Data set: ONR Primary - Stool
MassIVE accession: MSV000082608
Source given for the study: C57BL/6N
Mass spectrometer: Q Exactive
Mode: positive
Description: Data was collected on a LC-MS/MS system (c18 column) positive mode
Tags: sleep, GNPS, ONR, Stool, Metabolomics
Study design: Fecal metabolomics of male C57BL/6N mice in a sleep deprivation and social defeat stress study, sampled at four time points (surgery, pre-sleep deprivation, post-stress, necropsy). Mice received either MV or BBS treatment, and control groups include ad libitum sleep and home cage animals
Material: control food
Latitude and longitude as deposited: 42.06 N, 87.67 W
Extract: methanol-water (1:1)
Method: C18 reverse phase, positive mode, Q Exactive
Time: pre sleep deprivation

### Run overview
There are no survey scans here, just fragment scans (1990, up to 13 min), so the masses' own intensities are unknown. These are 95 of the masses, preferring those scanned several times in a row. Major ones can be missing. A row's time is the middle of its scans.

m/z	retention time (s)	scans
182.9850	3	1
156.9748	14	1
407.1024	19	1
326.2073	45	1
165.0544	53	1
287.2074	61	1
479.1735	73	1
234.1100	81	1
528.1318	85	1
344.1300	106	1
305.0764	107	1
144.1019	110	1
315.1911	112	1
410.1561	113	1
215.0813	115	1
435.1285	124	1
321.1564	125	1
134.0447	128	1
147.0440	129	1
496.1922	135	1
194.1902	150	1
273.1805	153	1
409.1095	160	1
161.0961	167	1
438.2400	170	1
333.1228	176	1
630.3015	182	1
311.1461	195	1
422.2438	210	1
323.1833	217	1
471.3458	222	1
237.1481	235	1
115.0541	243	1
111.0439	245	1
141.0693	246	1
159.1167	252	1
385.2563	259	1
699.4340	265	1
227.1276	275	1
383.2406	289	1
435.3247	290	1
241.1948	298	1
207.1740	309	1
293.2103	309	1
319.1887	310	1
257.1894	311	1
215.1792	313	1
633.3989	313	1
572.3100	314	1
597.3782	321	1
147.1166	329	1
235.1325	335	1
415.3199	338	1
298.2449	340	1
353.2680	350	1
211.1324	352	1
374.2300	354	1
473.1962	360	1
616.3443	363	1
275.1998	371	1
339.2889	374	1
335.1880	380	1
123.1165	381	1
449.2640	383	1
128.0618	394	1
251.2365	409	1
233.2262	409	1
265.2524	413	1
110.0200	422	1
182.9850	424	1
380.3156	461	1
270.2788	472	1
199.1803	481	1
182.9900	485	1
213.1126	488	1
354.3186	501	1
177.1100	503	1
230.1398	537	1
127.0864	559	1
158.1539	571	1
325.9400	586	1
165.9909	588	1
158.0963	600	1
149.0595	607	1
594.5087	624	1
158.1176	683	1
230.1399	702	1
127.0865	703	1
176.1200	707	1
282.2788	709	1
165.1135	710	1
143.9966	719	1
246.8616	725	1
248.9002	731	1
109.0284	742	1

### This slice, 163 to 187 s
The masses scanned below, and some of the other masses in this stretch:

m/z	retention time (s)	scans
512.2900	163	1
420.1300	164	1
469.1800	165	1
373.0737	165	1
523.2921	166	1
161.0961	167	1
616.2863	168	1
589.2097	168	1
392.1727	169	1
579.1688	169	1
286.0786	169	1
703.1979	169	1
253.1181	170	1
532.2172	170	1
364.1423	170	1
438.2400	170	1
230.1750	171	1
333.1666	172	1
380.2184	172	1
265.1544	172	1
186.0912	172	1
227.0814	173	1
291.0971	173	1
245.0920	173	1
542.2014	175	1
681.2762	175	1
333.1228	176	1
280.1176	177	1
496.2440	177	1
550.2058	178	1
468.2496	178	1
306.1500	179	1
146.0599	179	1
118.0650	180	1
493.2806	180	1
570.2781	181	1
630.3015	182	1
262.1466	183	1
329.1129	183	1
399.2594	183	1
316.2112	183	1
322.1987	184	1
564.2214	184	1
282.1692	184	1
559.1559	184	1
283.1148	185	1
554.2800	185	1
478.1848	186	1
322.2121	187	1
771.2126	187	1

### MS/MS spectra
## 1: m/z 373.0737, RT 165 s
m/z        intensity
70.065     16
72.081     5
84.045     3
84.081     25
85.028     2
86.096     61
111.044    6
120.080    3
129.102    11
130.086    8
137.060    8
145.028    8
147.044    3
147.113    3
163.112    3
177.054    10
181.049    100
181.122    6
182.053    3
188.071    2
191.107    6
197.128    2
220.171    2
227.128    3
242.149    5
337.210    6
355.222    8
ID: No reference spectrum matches. Formula: undetermined. Low-mass fragments fit 130.086 C6H12NO2+, 129.102 C6H13N2O+, 111.044 C6H7O2+, 86.096 C5H12N+, 84.081 C5H10N+, 72.081 C4H10N+, 70.065 C4H8N+. Commonly read as 86.096 (leucine or isoleucine immonium), 84.081 (lysine or pipecolate immonium), 70.065 (proline immonium), though other structures fit.

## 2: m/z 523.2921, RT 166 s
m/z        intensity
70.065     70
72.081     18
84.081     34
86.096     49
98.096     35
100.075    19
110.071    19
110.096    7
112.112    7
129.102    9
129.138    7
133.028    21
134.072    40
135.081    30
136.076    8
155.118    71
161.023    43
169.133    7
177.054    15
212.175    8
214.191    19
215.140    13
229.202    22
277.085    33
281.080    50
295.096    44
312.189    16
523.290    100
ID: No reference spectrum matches. Formula: undetermined. Low-mass fragments fit 155.118 C8H15N2O+, 136.076 C8H10NO+, 135.081 C9H11O+, 129.138 C7H17N2+, 129.102 C6H13N2O+, 112.112 C7H14N+, 110.096 C7H12N+, 110.071 C5H8N3+, 100.075 C5H10NO+, 98.096 C6H12N+, 86.096 C5H12N+, 84.081 C5H10N+, 72.081 C4H10N+, 70.065 C4H8N+. Commonly read as 110.071 (histidine immonium), 86.096 (leucine or isoleucine immonium), 84.081 (lysine or pipecolate immonium), though other structures fit.

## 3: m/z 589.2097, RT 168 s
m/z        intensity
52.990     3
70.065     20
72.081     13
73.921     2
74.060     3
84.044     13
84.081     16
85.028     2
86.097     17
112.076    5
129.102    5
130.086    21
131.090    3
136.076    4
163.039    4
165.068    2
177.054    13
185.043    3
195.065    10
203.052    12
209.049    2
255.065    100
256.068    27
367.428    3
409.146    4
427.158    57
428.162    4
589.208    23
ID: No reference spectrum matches. Formula: undetermined. Neutral losses: C6H10O5 to 427.158. Low-mass fragments fit 130.086 C6H12NO2+, 112.076 C6H10NO+, 86.097 C5H12N+, 84.081 C5H10N+, 84.044 C4H6NO+, 72.081 C4H10N+, 70.065 C4H8N+. Commonly read as 86.097 (leucine or isoleucine immonium), 84.081 (lysine or pipecolate immonium), 70.065 (proline immonium), though other structures fit.

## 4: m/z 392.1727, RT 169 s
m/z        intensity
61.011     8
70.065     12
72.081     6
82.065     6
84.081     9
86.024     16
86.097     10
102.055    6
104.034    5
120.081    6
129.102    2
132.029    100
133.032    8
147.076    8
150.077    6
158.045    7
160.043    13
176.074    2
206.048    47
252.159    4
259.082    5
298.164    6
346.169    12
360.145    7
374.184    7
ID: Tentative composition C17H30NO7S+.
Assigned peaks:
  m/z 61.011 C2H5S+
  m/z 70.065 C4H8N+
  m/z 72.081 C4H10N+
  m/z 82.065 C5H8N+
  m/z 84.081 C5H10N+
  m/z 86.024 C3H4NO2+
  m/z 86.097 C5H12N+
  m/z 102.055 C4H8NO2+
  m/z 104.034 C3H6NO3+
  m/z 120.081 C8H10N+
  m/z 132.029 C4H6NO4+
  m/z 158.045 C6H8NO4+
  m/z 160.043 C6H10NO2S+
  m/z 206.048 C7H12NO4S+ loss of C10H18O3
  m/z 252.159 C14H22NO3+ loss of C3H8O4S
  m/z 259.082 C11H15O7+ loss of C6H15NS
  m/z 298.164 C15H24NO5+ loss of C2H6O2S
  m/z 346.169 C16H28NO5S+ loss of CH2O2

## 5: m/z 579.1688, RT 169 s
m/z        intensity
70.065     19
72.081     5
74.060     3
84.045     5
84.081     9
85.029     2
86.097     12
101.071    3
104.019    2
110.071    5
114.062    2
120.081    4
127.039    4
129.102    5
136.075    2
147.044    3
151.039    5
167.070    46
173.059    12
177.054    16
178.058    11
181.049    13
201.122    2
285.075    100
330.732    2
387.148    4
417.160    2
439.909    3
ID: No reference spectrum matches. Formula: undetermined. Low-mass fragments fit 129.102 C6H13N2O+, 110.071 C5H8N3+, 86.097 C5H12N+, 84.081 C5H10N+, 84.045 C4H6NO+, 70.065 C4H8N+. Commonly read as 70.065 (proline immonium), though other structures fit.

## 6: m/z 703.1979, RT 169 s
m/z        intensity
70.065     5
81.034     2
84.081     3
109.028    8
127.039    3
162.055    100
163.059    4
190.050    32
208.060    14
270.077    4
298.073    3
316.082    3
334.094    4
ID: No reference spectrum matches. Ranked ion formulas (unconfirmed): C32H35N2O16+, score 0.19. Low-mass fragments fit 109.028 C6H5O2+, 70.065 C4H8N+.

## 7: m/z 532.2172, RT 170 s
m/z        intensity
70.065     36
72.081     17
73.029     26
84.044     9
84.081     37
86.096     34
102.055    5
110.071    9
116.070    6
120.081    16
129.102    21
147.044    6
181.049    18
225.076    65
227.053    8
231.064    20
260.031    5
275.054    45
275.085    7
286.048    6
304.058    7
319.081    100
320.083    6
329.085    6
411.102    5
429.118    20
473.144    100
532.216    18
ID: Tentative composition C27H34NO10+.
Assigned peaks:
  m/z 70.065 C4H8N+
  m/z 72.081 C4H10N+
  m/z 73.029 C3H5O2+
  m/z 84.044 C4H6NO+
  m/z 84.081 C5H10N+
  m/z 86.096 C5H12N+
  m/z 102.055 C4H8NO2+
  m/z 116.070 C5H10NO2+
  m/z 120.081 C8H10N+
  m/z 147.044 C9H7O2+
  m/z 181.049 C9H9O4+
  m/z 225.076 C11H13O5+
  m/z 231.064 C13H11O4+
  m/z 275.054 C14H11O6+
  m/z 319.081 C16H15O7+
  m/z 429.118 C22H21O9+ loss of C5H13NO
  m/z 473.144 C24H25O10+ loss of C3H9N
  m/z 532.216 C27H34NO10+ precursor

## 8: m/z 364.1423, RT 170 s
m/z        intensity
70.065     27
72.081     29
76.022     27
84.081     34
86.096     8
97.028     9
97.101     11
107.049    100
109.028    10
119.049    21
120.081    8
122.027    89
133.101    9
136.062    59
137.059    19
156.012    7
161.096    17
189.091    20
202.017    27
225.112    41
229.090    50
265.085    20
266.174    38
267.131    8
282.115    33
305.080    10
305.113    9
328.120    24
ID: Likely formula C15H25NO7S ([M+H]+, ion C15H26NO7S+). A better scan would help confirm this.
Assigned peaks:
  m/z 70.065 C4H8N+
  m/z 72.081 C4H10N+
  m/z 76.022 C2H6NS+
  m/z 84.081 C5H10N+
  m/z 86.096 C5H12N+
  m/z 97.028 C5H5O2+
  m/z 97.101 C7H13+
  m/z 107.049 C7H7O+
  m/z 109.028 C6H5O2+
  m/z 119.049 C8H7O+
  m/z 120.081 C8H10N+
  m/z 122.027 C3H8NO2S+
  m/z 133.101 C10H13+
  m/z 137.059 C8H9O2+
  m/z 156.012 C6H6NO2S+
  m/z 161.096 C11H13O+
  m/z 189.091 C12H13O2+
  m/z 202.017 C7H8NO4S+ loss of C8H18O3
  m/z 225.112 C12H17O4+ loss of C3H9NO3S
  m/z 229.090 C11H17O3S+ loss of C4H9NO4
  m/z 266.174 C15H24NO3+ loss of H2O4S
  m/z 282.115 C14H20NO3S+
  m/z 328.120 C15H22NO5S+ loss of 2 H2O

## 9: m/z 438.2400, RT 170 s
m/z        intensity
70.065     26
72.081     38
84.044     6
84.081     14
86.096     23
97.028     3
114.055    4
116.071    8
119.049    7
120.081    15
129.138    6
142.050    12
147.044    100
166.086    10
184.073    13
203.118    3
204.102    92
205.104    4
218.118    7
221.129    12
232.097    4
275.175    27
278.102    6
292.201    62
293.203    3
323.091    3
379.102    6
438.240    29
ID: [M+H]+ of C25H31N3O4; best candidate, uncertain: Dicoumaroyl Spermidine, O=C(C=Cc1ccc(O)cc1)NCCCCNCCCNC(=O)C=Cc1ccc(O)cc1.
Assigned peaks:
  m/z 70.065 C4H8N+
  m/z 72.081 C4H10N+
  m/z 84.044 C4H6NO+
  m/z 84.081 C5H10N+
  m/z 86.096 C5H12N+
  m/z 114.055 C5H8NO2+
  m/z 116.071 C5H10NO2+
  m/z 119.049 C8H7O+
  m/z 120.081 C8H10N+
  m/z 129.138 C7H17N2+
  m/z 142.050 C6H8NO3+
  m/z 147.044 C9H7O2+
  m/z 166.086 C9H12NO2+
  m/z 204.102 C12H14NO2+
  m/z 218.118 C13H16NO2+
  m/z 221.129 C12H17N2O2+
  m/z 275.175 C16H23N2O2+ loss of C9H9NO2
  m/z 292.201 C16H26N3O2+ loss of C9H6O2
  m/z 438.240 C25H32N3O4+ precursor
Possible structures for C25H31N3O4 [M+H]+ (probability):
  Dicoumaroyl Spermidine, O=C(C=Cc1ccc(O)cc1)NCCCCNCCCNC(=O)C=Cc1ccc(O)cc1 (51%)
  O=C1CC(c2ccc(O)cc2)NCCCN(C(=O)C=Cc2ccc(O)cc2)CCCCN1 (9%)
  O=C1CC(c2ccc(O)cc2)NCCCCN(C(=O)C=Cc2ccc(O)cc2)CCCN1 (in silico) (3%)
  none of these (37%)

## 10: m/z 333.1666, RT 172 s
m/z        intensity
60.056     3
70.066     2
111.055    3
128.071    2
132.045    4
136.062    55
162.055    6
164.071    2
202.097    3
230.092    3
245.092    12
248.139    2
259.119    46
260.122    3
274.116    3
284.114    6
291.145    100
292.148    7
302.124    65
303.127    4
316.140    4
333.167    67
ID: Tentative composition C15H21N6O3+. A better scan would help confirm this.
Assigned peaks:
  m/z 136.062 C5H6N5+ loss of C10H15NO3
  m/z 162.055 C9H8NO2+ loss of C6H13N5O
  m/z 245.092 C13H13N2O3+ loss of C2H8N4
  m/z 259.119 C13H15N4O2+ loss of C2H6N2O
  m/z 284.114 C14H14N5O2+
  m/z 291.145 C14H19N4O3+ loss of CH2N2
  m/z 302.124 C14H16N5O3+ loss of CH5N
  m/z 316.140 C15H18N5O3+ loss of NH3
  m/z 333.167 C15H21N6O3+ precursor

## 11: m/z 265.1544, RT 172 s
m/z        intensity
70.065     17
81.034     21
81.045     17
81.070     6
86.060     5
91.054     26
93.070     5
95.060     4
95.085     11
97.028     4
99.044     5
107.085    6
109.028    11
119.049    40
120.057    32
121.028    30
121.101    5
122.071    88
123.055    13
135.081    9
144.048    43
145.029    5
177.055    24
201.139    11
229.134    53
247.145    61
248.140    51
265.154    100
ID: Composition C14H21N2O3+; not identified further.
Assigned peaks:
  m/z 70.065 C4H8N+ loss of C10H13NO3
  m/z 81.034 C5H5O+ loss of C9H16N2O2
  m/z 81.045 C4H5N2+ loss of C10H16O3
  m/z 81.070 C6H9+ loss of C8H12N2O3
  m/z 86.060 C4H8NO+ loss of C10H13NO2
  m/z 91.054 C7H7+ loss of C7H14N2O3
  m/z 93.070 C7H9+ loss of C7H12N2O3
  m/z 95.060 C5H7N2+ loss of C9H14O3
  m/z 95.085 C7H11+ loss of C7H10N2O3
  m/z 97.028 C5H5O2+ loss of C9H16N2O
  m/z 99.044 C5H7O2+ loss of C9H14N2O
  m/z 107.085 C8H11+ loss of C6H10N2O3
  m/z 109.028 C6H5O2+ loss of C8H16N2O
  m/z 119.049 C8H7O+ loss of C6H14N2O2
  m/z 120.057 C8H8O+•
  m/z 121.028 C7H5O2+ loss of C7H16N2O
  m/z 121.101 C9H13+ loss of C5H8N2O3
  m/z 123.055 C6H7N2O+ loss of C8H14O2
  m/z 135.081 C9H11O+ loss of C5H10N2O2
  m/z 145.029 C9H5O2+
  m/z 177.055 C10H9O3+ loss of C4H12N2
  m/z 201.139 C13H17N2+ loss of CH2O2 + H2O
  m/z 229.134 C14H17N2O+ loss of 2 H2O
  m/z 247.145 C14H19N2O2+ loss of H2O
  m/z 265.154 C14H21N2O3+ precursor

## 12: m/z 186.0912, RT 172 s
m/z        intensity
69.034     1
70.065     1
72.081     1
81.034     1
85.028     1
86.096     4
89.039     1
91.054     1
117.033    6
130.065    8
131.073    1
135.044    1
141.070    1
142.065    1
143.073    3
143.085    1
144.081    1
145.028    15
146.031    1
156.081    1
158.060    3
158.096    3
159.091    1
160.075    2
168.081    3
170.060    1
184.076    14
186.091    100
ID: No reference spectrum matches. Formula: undetermined. Neutral losses: H2O to 168.081, CO to 158.096, C2H4 to 158.060. Low-mass fragments fit 158.096 C11H12N+, 156.081 C11H10N+, 144.081 C10H10N+, 143.085 C11H11+, 142.065 C10H8N+, 141.070 C11H9+, 130.065 C9H8N+, 91.054 C7H7+, 89.039 C7H5+. Commonly read as 130.065 (indole methylene), though other structures fit.

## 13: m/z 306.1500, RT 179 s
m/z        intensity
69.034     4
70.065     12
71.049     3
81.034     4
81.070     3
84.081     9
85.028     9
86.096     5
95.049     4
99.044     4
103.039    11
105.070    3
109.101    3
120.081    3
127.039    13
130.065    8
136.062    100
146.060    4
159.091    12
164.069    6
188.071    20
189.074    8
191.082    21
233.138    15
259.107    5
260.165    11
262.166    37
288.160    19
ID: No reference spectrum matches. Formula: undetermined. Low-mass fragments fit 136.062 C5H6N5+, 130.065 C9H8N+, 127.039 C6H7O3+, 103.039 C4H7O3+, 85.028 C4H5O2+, 84.081 C5H10N+, 70.065 C4H8N+. Commonly read as 136.062 (protonated adenine), though other structures fit.

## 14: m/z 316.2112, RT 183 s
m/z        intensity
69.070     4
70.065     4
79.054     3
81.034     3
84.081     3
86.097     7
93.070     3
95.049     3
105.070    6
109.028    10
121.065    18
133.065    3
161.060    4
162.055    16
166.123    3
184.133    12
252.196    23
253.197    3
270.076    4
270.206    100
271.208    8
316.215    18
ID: Likely formula C16H29NO5 ([M+H]+, ion C16H30NO5+).
Assigned peaks:
  m/z 69.070 C5H9+
  m/z 86.097 C5H12N+
  m/z 105.070 C8H9+
  m/z 109.028 C6H5O2+
  m/z 121.065 C8H9O+
  m/z 162.055 C9H8NO2+
  m/z 184.133 C10H18NO2+ loss of C6H12O3
  m/z 252.196 C15H26NO2+ loss of CH2O2 + H2O
  m/z 270.206 C15H28NO3+ loss of CH2O2
  m/z 316.215 C16H30NO5+ precursor

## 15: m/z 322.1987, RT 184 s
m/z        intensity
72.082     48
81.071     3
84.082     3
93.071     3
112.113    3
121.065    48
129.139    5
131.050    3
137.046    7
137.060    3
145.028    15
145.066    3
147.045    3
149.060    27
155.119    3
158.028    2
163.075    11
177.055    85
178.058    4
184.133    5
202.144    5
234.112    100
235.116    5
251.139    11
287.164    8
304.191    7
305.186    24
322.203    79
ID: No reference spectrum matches. Formula: undetermined. Low-mass fragments fit 129.139 C7H17N2+, 121.065 C8H9O+.

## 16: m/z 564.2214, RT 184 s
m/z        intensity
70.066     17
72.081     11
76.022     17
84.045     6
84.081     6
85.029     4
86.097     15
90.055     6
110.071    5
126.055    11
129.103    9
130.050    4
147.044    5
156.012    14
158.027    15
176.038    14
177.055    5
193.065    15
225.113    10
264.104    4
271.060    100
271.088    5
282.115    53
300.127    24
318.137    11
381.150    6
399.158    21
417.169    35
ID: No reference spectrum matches. Formula: undetermined. Low-mass fragments fit 129.103 C6H13N2O+, 126.055 C6H8NO2+, 90.055 C3H8NO2+, 86.097 C5H12N+, 84.081 C5H10N+, 84.045 C4H6NO+, 72.081 C4H10N+, 70.066 C4H8N+. Commonly read as 86.097 (leucine or isoleucine immonium), 70.066 (proline immonium), though other structures fit.

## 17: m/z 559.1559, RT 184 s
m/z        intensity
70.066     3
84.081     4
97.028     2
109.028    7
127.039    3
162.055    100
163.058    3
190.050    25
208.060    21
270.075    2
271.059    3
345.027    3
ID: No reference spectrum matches. Ranked ion formulas (unconfirmed): C26H27N2O12+, score 0.13. Low-mass fragments fit 109.028 C6H5O2+.

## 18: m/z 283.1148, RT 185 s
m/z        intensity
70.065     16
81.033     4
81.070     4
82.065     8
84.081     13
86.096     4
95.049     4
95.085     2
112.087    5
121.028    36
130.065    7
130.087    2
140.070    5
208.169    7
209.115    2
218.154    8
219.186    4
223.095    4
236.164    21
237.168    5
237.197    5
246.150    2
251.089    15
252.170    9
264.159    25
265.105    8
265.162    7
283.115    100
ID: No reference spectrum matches. Formula: undetermined. Neutral losses: H2O to 265.105, CH4O to 251.089, C2H4O2 to 223.095. Low-mass fragments fit 140.070 C7H10NO2+, 130.065 C9H8N+, 112.087 C5H10N3+, 95.085 C7H11+, 95.049 C6H7O+, 86.096 C5H12N+, 84.081 C5H10N+, 82.065 C5H8N+, 81.070 C6H9+, 81.033 C5H5O+, 70.065 C4H8N+. Commonly read as 130.065 (indole methylene), 84.081 (lysine or pipecolate immonium), 70.065 (proline immonium), though other structures fit.

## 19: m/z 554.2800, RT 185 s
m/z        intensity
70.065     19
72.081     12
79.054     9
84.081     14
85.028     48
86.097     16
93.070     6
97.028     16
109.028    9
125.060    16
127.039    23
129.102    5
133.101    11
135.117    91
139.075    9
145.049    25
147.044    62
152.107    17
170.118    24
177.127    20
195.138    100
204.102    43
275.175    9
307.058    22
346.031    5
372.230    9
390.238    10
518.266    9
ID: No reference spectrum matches. Formula: undetermined. Low-mass fragments fit 170.118 C9H16NO2+, 152.107 C9H14NO+, 135.117 C10H15+, 133.101 C10H13+, 127.039 C6H7O3+, 125.060 C7H9O2+, 109.028 C6H5O2+, 97.028 C5H5O2+, 93.070 C7H9+, 86.097 C5H12N+, 85.028 C4H5O2+, 84.081 C5H10N+, 79.054 C6H7+, 72.081 C4H10N+, 70.065 C4H8N+. Commonly read as 86.097 (leucine or isoleucine immonium), 70.065 (proline immonium), though other structures fit.

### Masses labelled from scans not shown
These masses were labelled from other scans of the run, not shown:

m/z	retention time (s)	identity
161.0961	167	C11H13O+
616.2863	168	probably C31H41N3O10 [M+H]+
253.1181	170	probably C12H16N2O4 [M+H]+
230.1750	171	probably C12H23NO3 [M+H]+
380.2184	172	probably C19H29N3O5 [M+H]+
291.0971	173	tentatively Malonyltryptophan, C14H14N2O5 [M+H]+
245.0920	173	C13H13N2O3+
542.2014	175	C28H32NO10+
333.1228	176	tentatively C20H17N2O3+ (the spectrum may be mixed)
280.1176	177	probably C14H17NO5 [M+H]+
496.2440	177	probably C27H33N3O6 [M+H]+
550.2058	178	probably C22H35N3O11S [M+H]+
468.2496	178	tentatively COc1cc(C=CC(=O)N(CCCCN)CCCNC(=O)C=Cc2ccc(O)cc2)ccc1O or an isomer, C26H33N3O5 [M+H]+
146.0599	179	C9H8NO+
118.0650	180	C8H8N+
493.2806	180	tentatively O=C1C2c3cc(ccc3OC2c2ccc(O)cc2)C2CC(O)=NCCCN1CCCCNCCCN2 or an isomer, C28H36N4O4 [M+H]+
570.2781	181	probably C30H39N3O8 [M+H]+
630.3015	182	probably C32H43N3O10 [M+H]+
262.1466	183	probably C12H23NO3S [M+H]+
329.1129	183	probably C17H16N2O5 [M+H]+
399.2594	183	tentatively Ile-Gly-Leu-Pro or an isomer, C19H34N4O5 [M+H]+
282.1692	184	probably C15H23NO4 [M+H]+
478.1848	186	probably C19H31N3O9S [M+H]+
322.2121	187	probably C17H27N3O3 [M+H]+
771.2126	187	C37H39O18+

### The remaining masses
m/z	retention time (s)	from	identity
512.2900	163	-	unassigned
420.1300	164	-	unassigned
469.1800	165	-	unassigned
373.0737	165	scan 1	unassigned
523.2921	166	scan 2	unassigned
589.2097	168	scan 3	unassigned
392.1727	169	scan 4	tentatively C17H30NO7S+
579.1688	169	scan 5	unassigned
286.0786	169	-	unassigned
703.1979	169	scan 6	unassigned
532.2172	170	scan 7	tentatively C27H34NO10+
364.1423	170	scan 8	probably C15H25NO7S [M+H]+
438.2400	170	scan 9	tentatively Dicoumaroyl Spermidine, C25H31N3O4 [M+H]+
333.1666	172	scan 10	tentatively C15H21N6O3+
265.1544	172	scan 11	C14H21N2O3+
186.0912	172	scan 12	unassigned
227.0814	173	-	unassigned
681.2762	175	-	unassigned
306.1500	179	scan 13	unassigned
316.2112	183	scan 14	probably C16H29NO5 [M+H]+
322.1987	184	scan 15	unassigned
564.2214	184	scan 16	unassigned
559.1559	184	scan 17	unassigned
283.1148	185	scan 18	unassigned
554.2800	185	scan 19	unassigned